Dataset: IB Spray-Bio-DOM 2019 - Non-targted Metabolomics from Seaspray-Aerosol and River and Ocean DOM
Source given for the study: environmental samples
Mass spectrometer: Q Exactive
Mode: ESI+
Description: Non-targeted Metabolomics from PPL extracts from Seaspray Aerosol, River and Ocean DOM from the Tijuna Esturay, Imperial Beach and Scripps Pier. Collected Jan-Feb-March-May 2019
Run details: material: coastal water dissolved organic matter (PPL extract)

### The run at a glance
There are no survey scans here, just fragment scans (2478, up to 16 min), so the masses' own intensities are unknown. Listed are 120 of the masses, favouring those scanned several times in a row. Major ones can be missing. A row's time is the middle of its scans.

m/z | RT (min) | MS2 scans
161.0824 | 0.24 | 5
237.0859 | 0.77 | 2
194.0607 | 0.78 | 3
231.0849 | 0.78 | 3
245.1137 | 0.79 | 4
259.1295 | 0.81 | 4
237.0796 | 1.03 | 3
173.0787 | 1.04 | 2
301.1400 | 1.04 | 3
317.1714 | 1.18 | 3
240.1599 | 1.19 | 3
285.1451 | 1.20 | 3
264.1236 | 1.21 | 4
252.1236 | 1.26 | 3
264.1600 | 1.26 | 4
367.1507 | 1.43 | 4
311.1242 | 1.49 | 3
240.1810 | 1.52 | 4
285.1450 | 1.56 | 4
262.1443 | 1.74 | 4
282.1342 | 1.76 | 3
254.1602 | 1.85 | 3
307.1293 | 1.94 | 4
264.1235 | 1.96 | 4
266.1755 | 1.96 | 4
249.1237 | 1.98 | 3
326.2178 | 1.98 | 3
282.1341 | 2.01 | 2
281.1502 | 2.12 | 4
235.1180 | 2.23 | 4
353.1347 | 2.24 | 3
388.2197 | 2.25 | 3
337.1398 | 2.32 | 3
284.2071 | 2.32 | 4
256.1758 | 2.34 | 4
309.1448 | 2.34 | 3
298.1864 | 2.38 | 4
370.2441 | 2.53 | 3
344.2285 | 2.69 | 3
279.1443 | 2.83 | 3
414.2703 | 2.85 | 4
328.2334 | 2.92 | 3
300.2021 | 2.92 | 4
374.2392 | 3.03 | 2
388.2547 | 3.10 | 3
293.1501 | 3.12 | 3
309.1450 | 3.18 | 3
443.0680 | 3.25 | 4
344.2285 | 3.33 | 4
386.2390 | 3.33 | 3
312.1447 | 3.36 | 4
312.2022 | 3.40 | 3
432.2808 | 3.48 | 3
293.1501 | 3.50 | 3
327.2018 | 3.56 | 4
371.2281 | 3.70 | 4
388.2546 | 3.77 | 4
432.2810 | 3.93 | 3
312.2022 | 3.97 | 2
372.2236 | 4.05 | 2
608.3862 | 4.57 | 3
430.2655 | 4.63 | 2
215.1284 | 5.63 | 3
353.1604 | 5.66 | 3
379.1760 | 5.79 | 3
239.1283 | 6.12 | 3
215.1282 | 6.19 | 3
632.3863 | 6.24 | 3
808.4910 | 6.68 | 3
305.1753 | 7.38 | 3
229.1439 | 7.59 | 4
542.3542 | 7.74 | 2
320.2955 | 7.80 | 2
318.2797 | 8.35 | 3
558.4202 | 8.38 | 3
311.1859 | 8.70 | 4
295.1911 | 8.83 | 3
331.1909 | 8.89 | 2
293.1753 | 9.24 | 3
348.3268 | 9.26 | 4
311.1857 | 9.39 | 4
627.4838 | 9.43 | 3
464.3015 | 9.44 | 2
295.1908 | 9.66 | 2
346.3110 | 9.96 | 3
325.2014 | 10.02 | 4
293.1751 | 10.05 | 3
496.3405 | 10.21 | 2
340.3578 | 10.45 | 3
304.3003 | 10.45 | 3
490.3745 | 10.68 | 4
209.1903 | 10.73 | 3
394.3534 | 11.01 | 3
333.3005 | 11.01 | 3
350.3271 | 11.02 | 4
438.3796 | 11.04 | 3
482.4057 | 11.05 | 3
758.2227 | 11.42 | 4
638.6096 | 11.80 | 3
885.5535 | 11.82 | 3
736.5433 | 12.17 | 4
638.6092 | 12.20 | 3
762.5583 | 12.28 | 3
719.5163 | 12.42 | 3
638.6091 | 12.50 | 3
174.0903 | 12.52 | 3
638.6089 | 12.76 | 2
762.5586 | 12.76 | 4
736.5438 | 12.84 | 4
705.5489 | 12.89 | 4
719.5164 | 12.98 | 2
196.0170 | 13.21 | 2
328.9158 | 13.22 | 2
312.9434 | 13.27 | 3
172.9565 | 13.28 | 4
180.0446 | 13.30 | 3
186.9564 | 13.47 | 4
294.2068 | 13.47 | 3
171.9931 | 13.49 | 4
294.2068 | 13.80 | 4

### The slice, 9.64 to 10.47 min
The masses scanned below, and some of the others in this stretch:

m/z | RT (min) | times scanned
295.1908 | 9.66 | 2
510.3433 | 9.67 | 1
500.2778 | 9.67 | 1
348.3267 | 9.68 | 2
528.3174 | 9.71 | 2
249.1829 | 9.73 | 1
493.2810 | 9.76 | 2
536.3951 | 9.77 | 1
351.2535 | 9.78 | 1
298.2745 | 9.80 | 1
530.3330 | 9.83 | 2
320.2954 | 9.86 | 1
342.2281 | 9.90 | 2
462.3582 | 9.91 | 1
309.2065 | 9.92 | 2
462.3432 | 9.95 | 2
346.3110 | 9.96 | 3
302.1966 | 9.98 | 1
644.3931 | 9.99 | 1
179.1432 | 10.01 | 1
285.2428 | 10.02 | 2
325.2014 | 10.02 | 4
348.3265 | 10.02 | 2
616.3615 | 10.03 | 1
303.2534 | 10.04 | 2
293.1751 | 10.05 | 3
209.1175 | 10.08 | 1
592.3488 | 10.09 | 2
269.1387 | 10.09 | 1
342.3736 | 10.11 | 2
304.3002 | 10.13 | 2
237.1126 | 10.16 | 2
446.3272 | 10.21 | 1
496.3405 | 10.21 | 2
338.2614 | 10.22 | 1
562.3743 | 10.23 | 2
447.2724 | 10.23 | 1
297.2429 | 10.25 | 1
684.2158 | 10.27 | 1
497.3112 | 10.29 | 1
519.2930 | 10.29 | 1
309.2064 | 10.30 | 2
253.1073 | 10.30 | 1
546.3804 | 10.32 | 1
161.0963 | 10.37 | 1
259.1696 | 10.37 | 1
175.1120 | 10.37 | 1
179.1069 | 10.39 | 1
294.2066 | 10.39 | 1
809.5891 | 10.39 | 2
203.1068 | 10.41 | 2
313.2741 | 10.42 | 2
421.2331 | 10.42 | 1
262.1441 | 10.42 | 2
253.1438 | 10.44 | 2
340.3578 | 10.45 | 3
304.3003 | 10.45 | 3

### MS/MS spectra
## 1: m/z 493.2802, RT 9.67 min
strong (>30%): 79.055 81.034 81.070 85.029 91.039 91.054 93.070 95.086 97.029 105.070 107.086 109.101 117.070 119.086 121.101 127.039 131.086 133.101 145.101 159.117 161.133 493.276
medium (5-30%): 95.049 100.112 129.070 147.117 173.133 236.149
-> The ion is C27H41O8+. (p = 0.97).
Peak assignments:
- 79.055 = C6H7+
- 81.034 = C5H5O+
- 81.070 = C6H9+
- 85.029 = C4H5O2+
- 91.039 = C3H7O3+
- 91.054 = C7H7+
- 93.070 = C7H9+
- 95.049 = C6H7O+
- 95.086 = C7H11+
- 97.029 = C5H5O2+
- 105.070 = C8H9+
- 107.086 = C8H11+
- 109.101 = C8H13+
- 117.070 = C9H9+
- 119.086 = C9H11+
- 121.101 = C9H13+
- 127.039 = C6H7O3+
- 129.070 = C10H9+
- 131.086 = C10H11+
- 145.101 = C11H13+
- 147.117 = C11H15+
- 159.117 = C12H15+
- 161.133 = C12H17+
- 173.133 = C13H17+
- 493.276 = C27H41O8+ precursor

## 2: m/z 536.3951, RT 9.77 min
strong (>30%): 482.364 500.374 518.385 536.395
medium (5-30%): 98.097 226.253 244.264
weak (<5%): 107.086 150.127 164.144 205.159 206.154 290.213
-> The ion is C31H54NO6+. (p = 0.99).
Peak assignments:
- 98.097 = C6H12N+
- 206.154 = C13H20NO+
- 226.253 = C15H32N+
- 244.264 = C15H34NO+
- 482.364 = C31H48NO3+ loss of 3 H2O
- 500.374 = C31H50NO4+ loss of 2 H2O
- 518.385 = C31H52NO5+ loss of H2O
- 536.395 = C31H54NO6+ precursor

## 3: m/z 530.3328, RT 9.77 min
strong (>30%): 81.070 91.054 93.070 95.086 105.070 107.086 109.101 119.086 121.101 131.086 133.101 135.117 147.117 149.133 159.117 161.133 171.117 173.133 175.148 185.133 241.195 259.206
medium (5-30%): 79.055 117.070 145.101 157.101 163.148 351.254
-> C27H48NO9+; most likely C27H44O9 as [M+NH4]+. No structure assigned. (p = 0.97).
Peak assignments:
- 79.055 = C6H7+
- 81.070 = C6H9+
- 91.054 = C7H7+
- 93.070 = C7H9+
- 95.086 = C7H11+
- 105.070 = C8H9+
- 107.086 = C8H11+
- 109.101 = C8H13+
- 117.070 = C9H9+
- 119.086 = C9H11+
- 121.101 = C9H13+
- 131.086 = C10H11+
- 135.117 = C10H15+
- 145.101 = C11H13+
- 147.117 = C11H15+
- 149.133 = C11H17+
- 157.101 = C12H13+
- 159.117 = C12H15+
- 161.133 = C12H17+
- 163.148 = C12H19+
- 171.117 = C13H15+
- 173.133 = C13H17+
- 175.148 = C13H19+
- 185.133 = C14H17+
- 241.195 = C18H25+
- 259.206 = C18H27O+
- 351.254 = C21H35O4+

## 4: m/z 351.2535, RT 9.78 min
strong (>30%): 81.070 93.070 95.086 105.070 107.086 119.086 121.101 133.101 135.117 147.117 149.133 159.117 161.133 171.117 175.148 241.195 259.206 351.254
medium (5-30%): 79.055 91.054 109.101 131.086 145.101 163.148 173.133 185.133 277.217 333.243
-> The ion is C21H35O4+. (p = 1.00).
Peak assignments:
- 79.055 = C6H7+
- 81.070 = C6H9+
- 91.054 = C7H7+
- 93.070 = C7H9+
- 95.086 = C7H11+
- 105.070 = C8H9+
- 107.086 = C8H11+
- 109.101 = C8H13+
- 119.086 = C9H11+
- 121.101 = C9H13+
- 131.086 = C10H11+
- 135.117 = C10H15+
- 145.101 = C11H13+
- 147.117 = C11H15+
- 149.133 = C11H17+
- 159.117 = C12H15+
- 161.133 = C12H17+
- 163.148 = C12H19+
- 171.117 = C13H15+
- 173.133 = C13H17+
- 175.148 = C13H19+
- 185.133 = C14H17+
- 241.195 = C18H25+
- 259.206 = C18H27O+ loss of C3H8O3
- 277.217 = C18H29O2+ loss of C3H6O2
- 333.243 = C21H33O3+ loss of H2O
- 351.254 = C21H35O4+ precursor

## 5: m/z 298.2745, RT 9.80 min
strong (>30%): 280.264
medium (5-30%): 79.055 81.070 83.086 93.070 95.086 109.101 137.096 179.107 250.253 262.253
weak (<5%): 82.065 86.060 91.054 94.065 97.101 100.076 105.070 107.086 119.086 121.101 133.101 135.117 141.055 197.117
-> C18H36NO2+; most likely C18H35NO2 as [M+H]+. No structure assigned. (p = 0.87).
Peak assignments:
- 79.055 = C6H7+
- 81.070 = C6H9+
- 83.086 = C6H11+
- 91.054 = C7H7+
- 93.070 = C7H9+
- 95.086 = C7H11+
- 109.101 = C8H13+
- 121.101 = C9H13+
- 137.096 = C9H13O+
- 250.253 = C17H32N+ loss of CH4O2
- 262.253 = C18H32N+ loss of 2 H2O
- 280.264 = C18H34NO+ loss of H2O

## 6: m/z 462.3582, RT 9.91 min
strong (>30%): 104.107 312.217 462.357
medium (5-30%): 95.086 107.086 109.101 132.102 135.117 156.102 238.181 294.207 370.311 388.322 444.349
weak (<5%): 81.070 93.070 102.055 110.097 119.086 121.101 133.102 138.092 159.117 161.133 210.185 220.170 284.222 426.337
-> The ion is C28H48NO4+. (p = 0.97).
Peak assignments:
- 81.070 = C6H9+
- 93.070 = C7H9+
- 95.086 = C7H11+
- 102.055 = C4H8NO2+
- 104.107 = C5H14NO+
- 107.086 = C8H11+
- 109.101 = C8H13+
- 110.097 = C7H12N+
- 119.086 = C9H11+
- 121.101 = C9H13+
- 132.102 = C6H14NO2+
- 135.117 = C10H15+
- 138.092 = C8H12NO+
- 156.102 = C8H14NO2+
- 159.117 = C12H15+
- 161.133 = C12H17+
- 210.185 = C13H24NO+
- 220.170 = C14H22NO+
- 238.181 = C14H24NO2+
- 284.222 = C16H30NO3+
- 294.207 = C17H28NO3+
- 312.217 = C17H30NO4+
- 370.311 = C25H40NO+ loss of C3H8O3
- 388.322 = C25H42NO2+ loss of C3H6O2
- 426.337 = C28H44NO2+ loss of 2 H2O
- 444.349 = C28H46NO3+ loss of H2O
- 462.357 = C28H48NO4+ precursor

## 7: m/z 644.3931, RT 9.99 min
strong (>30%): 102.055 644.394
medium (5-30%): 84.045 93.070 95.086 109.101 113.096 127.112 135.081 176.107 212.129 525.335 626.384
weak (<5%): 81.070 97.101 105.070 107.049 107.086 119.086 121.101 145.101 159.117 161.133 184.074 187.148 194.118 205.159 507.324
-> C33H59NO9P+ fits the precursor's mass; [M+H]+ of C33H58NO9P. Structure not assigned.
Peak assignments:
- 84.045 = C4H6NO+
- 93.070 = C7H9+
- 95.086 = C7H11+
- 102.055 = C4H8NO2+
- 107.086 = C8H11+
- 109.101 = C8H13+
- 113.096 = C7H13O+
- 127.112 = C8H15O+
- 135.081 = C9H11O+
- 176.107 = C11H14NO+
- 194.118 = C11H16NO2+
- 212.129 = C11H18NO3+
- 525.335 = C29H50O6P+
- 626.384 = C33H57NO8P+ loss of H2O
- 644.394 = C33H59NO9P+ precursor

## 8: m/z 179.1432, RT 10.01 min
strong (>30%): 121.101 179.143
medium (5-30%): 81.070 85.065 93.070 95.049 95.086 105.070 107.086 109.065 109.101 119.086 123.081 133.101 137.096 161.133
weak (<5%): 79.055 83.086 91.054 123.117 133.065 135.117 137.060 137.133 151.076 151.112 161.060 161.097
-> The ion is C12H19O+. (p = 1.00).
Peak assignments:
- 79.055 = C6H7+
- 81.070 = C6H9+ loss of C6H10O
- 83.086 = C6H11+ loss of C6H8O
- 85.065 = C5H9O+ loss of C7H10
- 91.054 = C7H7+ loss of C5H12O
- 93.070 = C7H9+ loss of C5H10O
- 95.049 = C6H7O+ loss of C6H12
- 95.086 = C7H11+ loss of C5H8O
- 105.070 = C8H9+ loss of C4H10O
- 107.086 = C8H11+ loss of C4H8O
- 109.065 = C7H9O+ loss of C5H10
- 109.101 = C8H13+ loss of C4H6O
- 119.086 = C9H11+ loss of C3H8O
- 121.101 = C9H13+ loss of C3H6O
- 123.081 = C8H11O+ loss of C4H8
- 123.117 = C9H15+ loss of C3H4O
- 135.117 = C10H15+ loss of C2H4O
- 137.096 = C9H13O+ loss of C3H6
- 137.133 = C10H17+ loss of C2H2O
- 151.112 = C10H15O+ loss of C2H4
- 161.133 = C12H17+ loss of H2O
- 179.143 = C12H19O+ precursor

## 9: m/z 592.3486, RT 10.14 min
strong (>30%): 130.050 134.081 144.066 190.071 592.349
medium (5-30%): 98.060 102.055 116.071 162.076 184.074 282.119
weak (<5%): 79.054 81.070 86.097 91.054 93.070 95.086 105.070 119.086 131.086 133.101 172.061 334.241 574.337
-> Formula only (level 4): ion C32H50NO9+; adduct uncertain.
Peak assignments:
- 98.060 = C5H8NO+
- 102.055 = C4H8NO2+
- 116.071 = C5H10NO2+
- 130.050 = C5H8NO3+
- 134.081 = C5H12NO3+
- 144.066 = C6H10NO3+
- 162.076 = C6H12NO4+
- 190.071 = C7H12NO5+
- 282.119 = C10H20NO8+
- 592.349 = C32H50NO9+ precursor

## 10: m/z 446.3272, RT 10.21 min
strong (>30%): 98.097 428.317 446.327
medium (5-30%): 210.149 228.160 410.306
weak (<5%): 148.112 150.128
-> The ion is C27H44NO4+. (p = 1.00). Likely class: Steroids and steroid derivatives.
Peak assignments:
- 98.097 = C6H12N+
- 210.149 = C12H20NO2+
- 228.160 = C12H22NO3+
- 410.306 = C27H40NO2+ loss of 2 H2O
- 428.317 = C27H42NO3+ loss of H2O
- 446.327 = C27H44NO4+ precursor

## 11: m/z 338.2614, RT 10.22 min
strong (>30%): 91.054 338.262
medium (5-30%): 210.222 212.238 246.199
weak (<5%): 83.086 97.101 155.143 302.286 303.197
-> The ion is C21H37ClN+. (p = 1.00).
Peak assignments:
- 91.054 = C7H7+
- 210.222 = C14H28N+
- 212.238 = C14H30N+
- 246.199 = C14H29ClN+ loss of C7H8
- 338.262 = C21H37ClN+ precursor

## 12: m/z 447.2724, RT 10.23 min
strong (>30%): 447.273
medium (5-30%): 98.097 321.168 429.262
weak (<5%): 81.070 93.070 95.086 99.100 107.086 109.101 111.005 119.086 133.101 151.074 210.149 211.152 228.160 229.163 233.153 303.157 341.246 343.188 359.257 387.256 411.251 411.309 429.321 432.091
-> C24H40NaO6+; most likely C24H40O6 as [M+Na]+. No structure assigned. (p = 0.94).
Peak assignments:
- 81.070 = C6H9+
- 93.070 = C7H9+
- 95.086 = C7H11+
- 107.086 = C8H11+
- 109.101 = C8H13+
- 111.005 = C3H4NaO3+
- 119.086 = C9H11+
- 151.074 = C7H12NaO2+
- 233.153 = C13H22NaO2+
- 303.157 = C16H24NaO4+
- 321.168 = C16H26NaO5+
- 341.246 = C21H34NaO2+
- 343.188 = C19H28NaO4+
- 359.257 = C21H36NaO3+ loss of C3H4O3
- 429.262 = C24H38NaO5+ loss of H2O
- 447.273 = C24H40NaO6+ precursor

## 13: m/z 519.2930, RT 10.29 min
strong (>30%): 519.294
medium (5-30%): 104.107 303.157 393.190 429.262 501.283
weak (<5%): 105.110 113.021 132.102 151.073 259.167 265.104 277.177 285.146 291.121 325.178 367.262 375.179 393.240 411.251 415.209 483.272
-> C27H44NaO8+; most likely C27H44O8 as [M+Na]+. No structure assigned. (p = 0.98).
Peak assignments:
- 151.073 = C7H12NaO2+
- 259.167 = C15H24NaO2+
- 265.104 = C12H18NaO5+
- 285.146 = C16H22NaO3+
- 291.121 = C14H20NaO5+
- 303.157 = C16H24NaO4+
- 325.178 = C19H26NaO3+
- 367.262 = C23H36NaO2+
- 375.179 = C19H28NaO6+
- 393.190 = C19H30NaO7+
- 411.251 = C24H36NaO4+
- 415.209 = C22H32NaO6+
- 429.262 = C24H38NaO5+ loss of C3H6O3
- 501.283 = C27H42NaO7+ loss of H2O
- 519.294 = C27H44NaO8+ precursor

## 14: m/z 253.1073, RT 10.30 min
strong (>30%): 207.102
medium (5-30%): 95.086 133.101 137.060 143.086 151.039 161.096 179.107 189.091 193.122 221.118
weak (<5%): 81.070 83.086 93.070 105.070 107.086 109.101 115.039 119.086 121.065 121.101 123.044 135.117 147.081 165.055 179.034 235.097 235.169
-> C13H17O5+; most likely C13H16O5 as [M+H]+. No structure assigned. (p = 0.96).
Peak assignments:
- 95.086 = C7H11+
- 109.101 = C8H13+
- 123.044 = C7H7O2+
- 137.060 = C8H9O2+
- 143.086 = C11H11+
- 147.081 = C10H11O+
- 151.039 = C8H7O3+
- 161.096 = C11H13O+ loss of C2H4O4
- 165.055 = C9H9O3+ loss of C4H8O2
- 179.107 = C11H15O2+ loss of C2H2O3
- 189.091 = C12H13O2+ loss of CH2O2 + H2O
- 207.102 = C12H15O3+ loss of CH2O2

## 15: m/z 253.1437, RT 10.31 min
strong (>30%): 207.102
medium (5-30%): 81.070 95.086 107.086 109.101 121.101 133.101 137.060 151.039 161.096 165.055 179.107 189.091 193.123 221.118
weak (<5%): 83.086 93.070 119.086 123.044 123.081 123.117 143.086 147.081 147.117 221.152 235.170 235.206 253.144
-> The ion is C14H21O4+. (p = 1.00).
Peak assignments:
- 81.070 = C6H9+
- 83.086 = C6H11+
- 93.070 = C7H9+
- 95.086 = C7H11+
- 107.086 = C8H11+
- 109.101 = C8H13+
- 119.086 = C9H11+
- 121.101 = C9H13+
- 123.044 = C7H7O2+
- 123.117 = C9H15+
- 137.060 = C8H9O2+
- 143.086 = C11H11+
- 147.081 = C10H11O+
- 151.039 = C8H7O3+
- 161.096 = C11H13O+ loss of C3H8O3
- 165.055 = C9H9O3+ loss of C5H12O
- 179.107 = C11H15O2+ loss of C3H6O2
- 189.091 = C12H13O2+
- 193.123 = C12H17O2+ loss of C2H4O2
- 207.102 = C12H15O3+ loss of C2H6O
- 221.118 = C13H17O3+ loss of CH4O
- 253.144 = C14H21O4+ precursor

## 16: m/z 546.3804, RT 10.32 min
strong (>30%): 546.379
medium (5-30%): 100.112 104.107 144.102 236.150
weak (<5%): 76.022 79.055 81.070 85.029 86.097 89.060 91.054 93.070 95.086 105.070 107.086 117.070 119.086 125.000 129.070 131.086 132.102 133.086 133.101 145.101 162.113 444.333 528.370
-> LDGTS 22:6, C32H51NO6, [M+H]+; lyso-DGTS or lyso-DGTA betaine lipid by its class-specific fragments. Double-bond position and branching are not determined.
Peak assignments:
- 79.055 = C6H7+
- 81.070 = C6H9+
- 85.029 = C4H5O2+
- 91.054 = C7H7+
- 93.070 = C7H9+
- 95.086 = C7H11+
- 100.112 = C6H14N+
- 105.070 = C8H9+
- 107.086 = C8H11+
- 117.070 = C9H9+
- 119.086 = C9H11+
- 129.070 = C10H9+
- 131.086 = C10H11+
- 132.102 = C6H14NO2+
- 144.102 = C7H14NO2+
- 145.101 = C11H13+
- 162.113 = C7H16NO3+
- 236.150 = C10H22NO5+
- 444.333 = C24H46NO6+
- 528.370 = C32H50NO5+ loss of H2O
- 546.379 = C32H52NO6+ precursor

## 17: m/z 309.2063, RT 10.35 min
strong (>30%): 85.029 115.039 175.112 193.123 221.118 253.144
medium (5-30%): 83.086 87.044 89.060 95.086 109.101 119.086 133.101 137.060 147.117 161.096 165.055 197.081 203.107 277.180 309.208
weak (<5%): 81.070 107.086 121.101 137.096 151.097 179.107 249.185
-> The ion is C18H29O4+. (p = 1.00).
Peak assignments:
- 83.086 = C6H11+
- 85.029 = C4H5O2+
- 87.044 = C4H7O2+
- 95.086 = C7H11+
- 109.101 = C8H13+
- 115.039 = C5H7O3+
- 119.086 = C9H11+
- 121.101 = C9H13+
- 137.060 = C8H9O2+
- 147.117 = C11H15+
- 151.097 = C6H15O4+
- 161.096 = C11H13O+
- 165.055 = C9H9O3+
- 175.112 = C12H15O+
- 179.107 = C11H15O2+
- 193.123 = C12H17O2+
- 197.081 = C10H13O4+
- 221.118 = C13H17O3+ loss of C5H12O
- 249.185 = C16H25O2+ loss of C2H4O2
- 253.144 = C14H21O4+ loss of C4H8
- 277.180 = C17H25O3+ loss of CH4O
- 309.208 = C18H29O4+ precursor

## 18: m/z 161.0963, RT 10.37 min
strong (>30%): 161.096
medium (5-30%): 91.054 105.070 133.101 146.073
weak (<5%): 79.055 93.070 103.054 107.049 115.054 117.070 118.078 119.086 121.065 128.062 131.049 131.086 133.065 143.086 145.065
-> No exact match. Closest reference: 4-Phenyl-3-buten-2-one, CC(=O)C=Cc1ccccc1 ([M+H]+ 147.0804), shifted by +14.0157 (+CH2). 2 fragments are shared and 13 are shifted. That gives C11H12O ([M+H]+). Reads as one more CH2 (methylated form or homolog). The link is tentative.
Peak assignments:
- 79.055 = C6H7+ loss of C5H6O
- 91.054 = C7H7+ loss of C4H6O
- 93.070 = C7H9+ loss of C4H4O
- 103.054 = C8H7+ loss of C3H6O
- 105.070 = C8H9+ loss of C3H4O
- 107.049 = C7H7O+ loss of C4H6
- 115.054 = C9H7+ loss of C2H6O
- 117.070 = C9H9+ loss of C2H4O
- 119.086 = C9H11+ loss of C2H2O
- 121.065 = C8H9O+ loss of C3H4
- 131.049 = C9H7O+ loss of C2H6
- 131.086 = C10H11+ loss of CH2O
- 143.086 = C11H11+ loss of H2O
- 145.065 = C10H9O+ loss of CH4
- 146.073 = C10H10O+•
- 161.096 = C11H13O+ precursor

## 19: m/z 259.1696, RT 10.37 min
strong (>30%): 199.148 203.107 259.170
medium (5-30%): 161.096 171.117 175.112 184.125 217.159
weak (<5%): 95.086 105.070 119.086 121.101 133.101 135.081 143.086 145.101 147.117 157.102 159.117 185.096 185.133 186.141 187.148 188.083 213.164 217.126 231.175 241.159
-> The ion is C17H23O2+. (p = 1.00).
Peak assignments:
- 95.086 = C7H11+
- 105.070 = C8H9+
- 119.086 = C9H11+
- 121.101 = C9H13+
- 135.081 = C9H11O+
- 143.086 = C11H11+
- 145.101 = C11H13+
- 147.117 = C11H15+
- 157.102 = C12H13+
- 159.117 = C12H15+
- 161.096 = C11H13O+ loss of C6H10O
- 171.117 = C13H15+ loss of C4H8O2
- 175.112 = C12H15O+ loss of C5H8O
- 184.125 = C14H16+•
- 185.096 = C13H13O+ loss of C4H10O
- 185.133 = C14H17+ loss of C3H6O2
- 186.141 = C14H18+•
- 187.148 = C14H19+ loss of C3H4O2
- 188.083 = C12H12O2+•
- 199.148 = C15H19+ loss of C2H4O2
- 203.107 = C13H15O2+ loss of C4H8
- 213.164 = C16H21+ loss of CH2O2
- 217.159 = C15H21O+ loss of C2H2O
- 231.175 = C16H23O+ loss of CO
- 241.159 = C17H21O+ loss of H2O
- 259.170 = C17H23O2+ precursor

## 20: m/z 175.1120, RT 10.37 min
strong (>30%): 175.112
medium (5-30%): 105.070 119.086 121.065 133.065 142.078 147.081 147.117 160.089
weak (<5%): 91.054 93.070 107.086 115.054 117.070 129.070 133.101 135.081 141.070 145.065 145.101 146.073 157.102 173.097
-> The ion is C12H15O+. (p = 1.00).
Peak assignments:
- 91.054 = C7H7+ loss of C5H8O
- 105.070 = C8H9+ loss of C4H6O
- 107.086 = C8H11+ loss of C4H4O
- 115.054 = C9H7+ loss of C3H8O
- 117.070 = C9H9+ loss of C3H6O
- 119.086 = C9H11+ loss of C3H4O
- 121.065 = C8H9O+ loss of C4H6
- 129.070 = C10H9+ loss of C2H6O
- 133.065 = C9H9O+ loss of C3H6
- 135.081 = C9H11O+ loss of C3H4
- 141.070 = C11H9+
- 142.078 = C11H10+•
- 145.065 = C10H9O+ loss of C2H6
- 145.101 = C11H13+ loss of CH2O
- 146.073 = C10H10O+•
- 147.081 = C10H11O+ loss of C2H4
- 147.117 = C11H15+ loss of CO
- 157.102 = C12H13+ loss of H2O
- 160.089 = C11H12O+•
- 175.112 = C12H15O+ precursor

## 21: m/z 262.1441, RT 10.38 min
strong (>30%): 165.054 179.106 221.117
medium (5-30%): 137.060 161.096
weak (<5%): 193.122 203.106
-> The ion is C15H20NO3+. (p = 0.99).
Peak assignments:
- 137.060 = C8H9O2+
- 161.096 = C11H13O+
- 165.054 = C9H9O3+ loss of C6H11N
- 179.106 = C11H15O2+ loss of C4H5NO
- 221.117 = C13H17O3+ loss of C2H3N

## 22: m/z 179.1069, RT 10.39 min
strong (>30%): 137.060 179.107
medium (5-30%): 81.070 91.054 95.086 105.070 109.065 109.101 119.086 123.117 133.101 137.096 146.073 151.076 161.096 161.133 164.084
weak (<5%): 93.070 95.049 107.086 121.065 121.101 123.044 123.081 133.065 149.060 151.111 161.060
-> The ion is C11H15O2+. (p = 1.00).
Peak assignments:
- 81.070 = C6H9+ loss of C5H6O2
- 91.054 = C7H7+ loss of C4H8O2
- 93.070 = C7H9+ loss of C4H6O2
- 95.086 = C7H11+ loss of C4H4O2
- 105.070 = C8H9+ loss of C3H6O2
- 109.065 = C7H9O+ loss of C4H6O
- 109.101 = C8H13+ loss of C3H2O2
- 119.086 = C9H11+ loss of C2H4O2
- 121.101 = C9H13+ loss of C2H2O2
- 123.117 = C9H15+ loss of C2O2
- 137.060 = C8H9O2+ loss of C3H6
- 137.096 = C9H13O+ loss of C2H2O
- 151.076 = C9H11O2+ loss of C2H4
- 161.096 = C11H13O+ loss of H2O
- 179.107 = C11H15O2+ precursor

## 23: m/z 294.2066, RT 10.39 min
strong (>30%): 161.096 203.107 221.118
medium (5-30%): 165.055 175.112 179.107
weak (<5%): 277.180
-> The ion is C17H28NO3+. (p = 1.00).
Peak assignments:
- 161.096 = C11H13O+
- 165.055 = C9H9O3+
- 175.112 = C12H15O+
- 179.107 = C11H15O2+
- 221.118 = C13H17O3+ loss of C4H11N

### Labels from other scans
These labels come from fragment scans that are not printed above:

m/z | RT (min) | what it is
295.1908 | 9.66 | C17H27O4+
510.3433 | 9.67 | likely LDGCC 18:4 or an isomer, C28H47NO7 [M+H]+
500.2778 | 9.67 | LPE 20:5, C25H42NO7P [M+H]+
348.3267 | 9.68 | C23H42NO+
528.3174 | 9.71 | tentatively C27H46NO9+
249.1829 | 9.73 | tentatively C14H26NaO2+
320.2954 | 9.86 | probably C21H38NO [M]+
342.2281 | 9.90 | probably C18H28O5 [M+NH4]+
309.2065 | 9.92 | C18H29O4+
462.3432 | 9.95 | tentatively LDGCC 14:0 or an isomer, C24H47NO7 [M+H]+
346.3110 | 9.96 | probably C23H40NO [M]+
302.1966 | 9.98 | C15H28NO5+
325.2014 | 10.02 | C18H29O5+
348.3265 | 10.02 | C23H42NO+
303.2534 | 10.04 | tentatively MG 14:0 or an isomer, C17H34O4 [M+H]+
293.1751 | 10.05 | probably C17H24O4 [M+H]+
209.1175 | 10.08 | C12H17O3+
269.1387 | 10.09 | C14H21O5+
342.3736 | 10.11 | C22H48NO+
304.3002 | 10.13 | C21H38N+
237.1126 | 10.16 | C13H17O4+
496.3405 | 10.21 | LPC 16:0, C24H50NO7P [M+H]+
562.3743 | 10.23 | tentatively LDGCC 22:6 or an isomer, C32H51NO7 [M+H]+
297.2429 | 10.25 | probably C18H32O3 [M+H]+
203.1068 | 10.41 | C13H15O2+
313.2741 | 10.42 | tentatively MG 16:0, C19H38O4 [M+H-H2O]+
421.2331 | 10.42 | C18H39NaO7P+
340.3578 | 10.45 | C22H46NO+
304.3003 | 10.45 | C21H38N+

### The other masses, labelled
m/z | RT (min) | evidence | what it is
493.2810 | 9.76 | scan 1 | C27H41O8+
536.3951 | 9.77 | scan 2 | C31H54NO6+
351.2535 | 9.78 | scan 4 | C21H35O4+
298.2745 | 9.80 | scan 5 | probably C18H35NO2 [M+H]+
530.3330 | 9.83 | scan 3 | probably C27H44O9 [M+NH4]+
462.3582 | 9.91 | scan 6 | C28H48NO4+
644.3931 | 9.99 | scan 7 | probably C33H58NO9P [M+H]+
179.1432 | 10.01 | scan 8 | C12H19O+
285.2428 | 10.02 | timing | probably [M+H-H2O]+ of the molecule that gives 303.2534 (tentatively MG 14:0 or an isomer)
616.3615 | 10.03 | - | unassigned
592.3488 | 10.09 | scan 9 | C32H50NO9+
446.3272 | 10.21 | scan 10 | C27H44NO4+
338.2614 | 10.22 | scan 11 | C21H37ClN+
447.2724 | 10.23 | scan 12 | probably C24H40O6 [M+Na]+
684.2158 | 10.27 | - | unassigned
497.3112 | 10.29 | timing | probably [M+H]+ of the molecule that gives 519.2930 (C27H44O8)
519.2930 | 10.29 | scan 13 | probably C27H44O8 [M+Na]+
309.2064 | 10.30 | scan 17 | C18H29O4+
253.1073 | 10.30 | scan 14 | probably C13H16O5 [M+H]+
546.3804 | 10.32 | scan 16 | LDGTS 22:6, C32H51NO6 [M+H]+
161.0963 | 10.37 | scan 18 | probably C11H12O [M+H]+
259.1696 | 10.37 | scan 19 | C17H23O2+
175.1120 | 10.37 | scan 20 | C12H15O+
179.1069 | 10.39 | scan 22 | C11H15O2+
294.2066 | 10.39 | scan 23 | C17H28NO3+
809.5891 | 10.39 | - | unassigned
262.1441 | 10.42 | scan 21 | C15H20NO3+
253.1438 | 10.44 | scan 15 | C14H21O4+

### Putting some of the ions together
- At 10.04 min, 2 masses probably come from one molecule, tentatively MG 14:0 or an isomer (C17H34O4): 303.2534 [M+H]+ and 285.2428 [M+H-H2O]+.
- At 10.29 min, 2 masses probably come from one molecule, C27H44O8: 519.2930 [M+Na]+ and 497.3112 [M+H]+.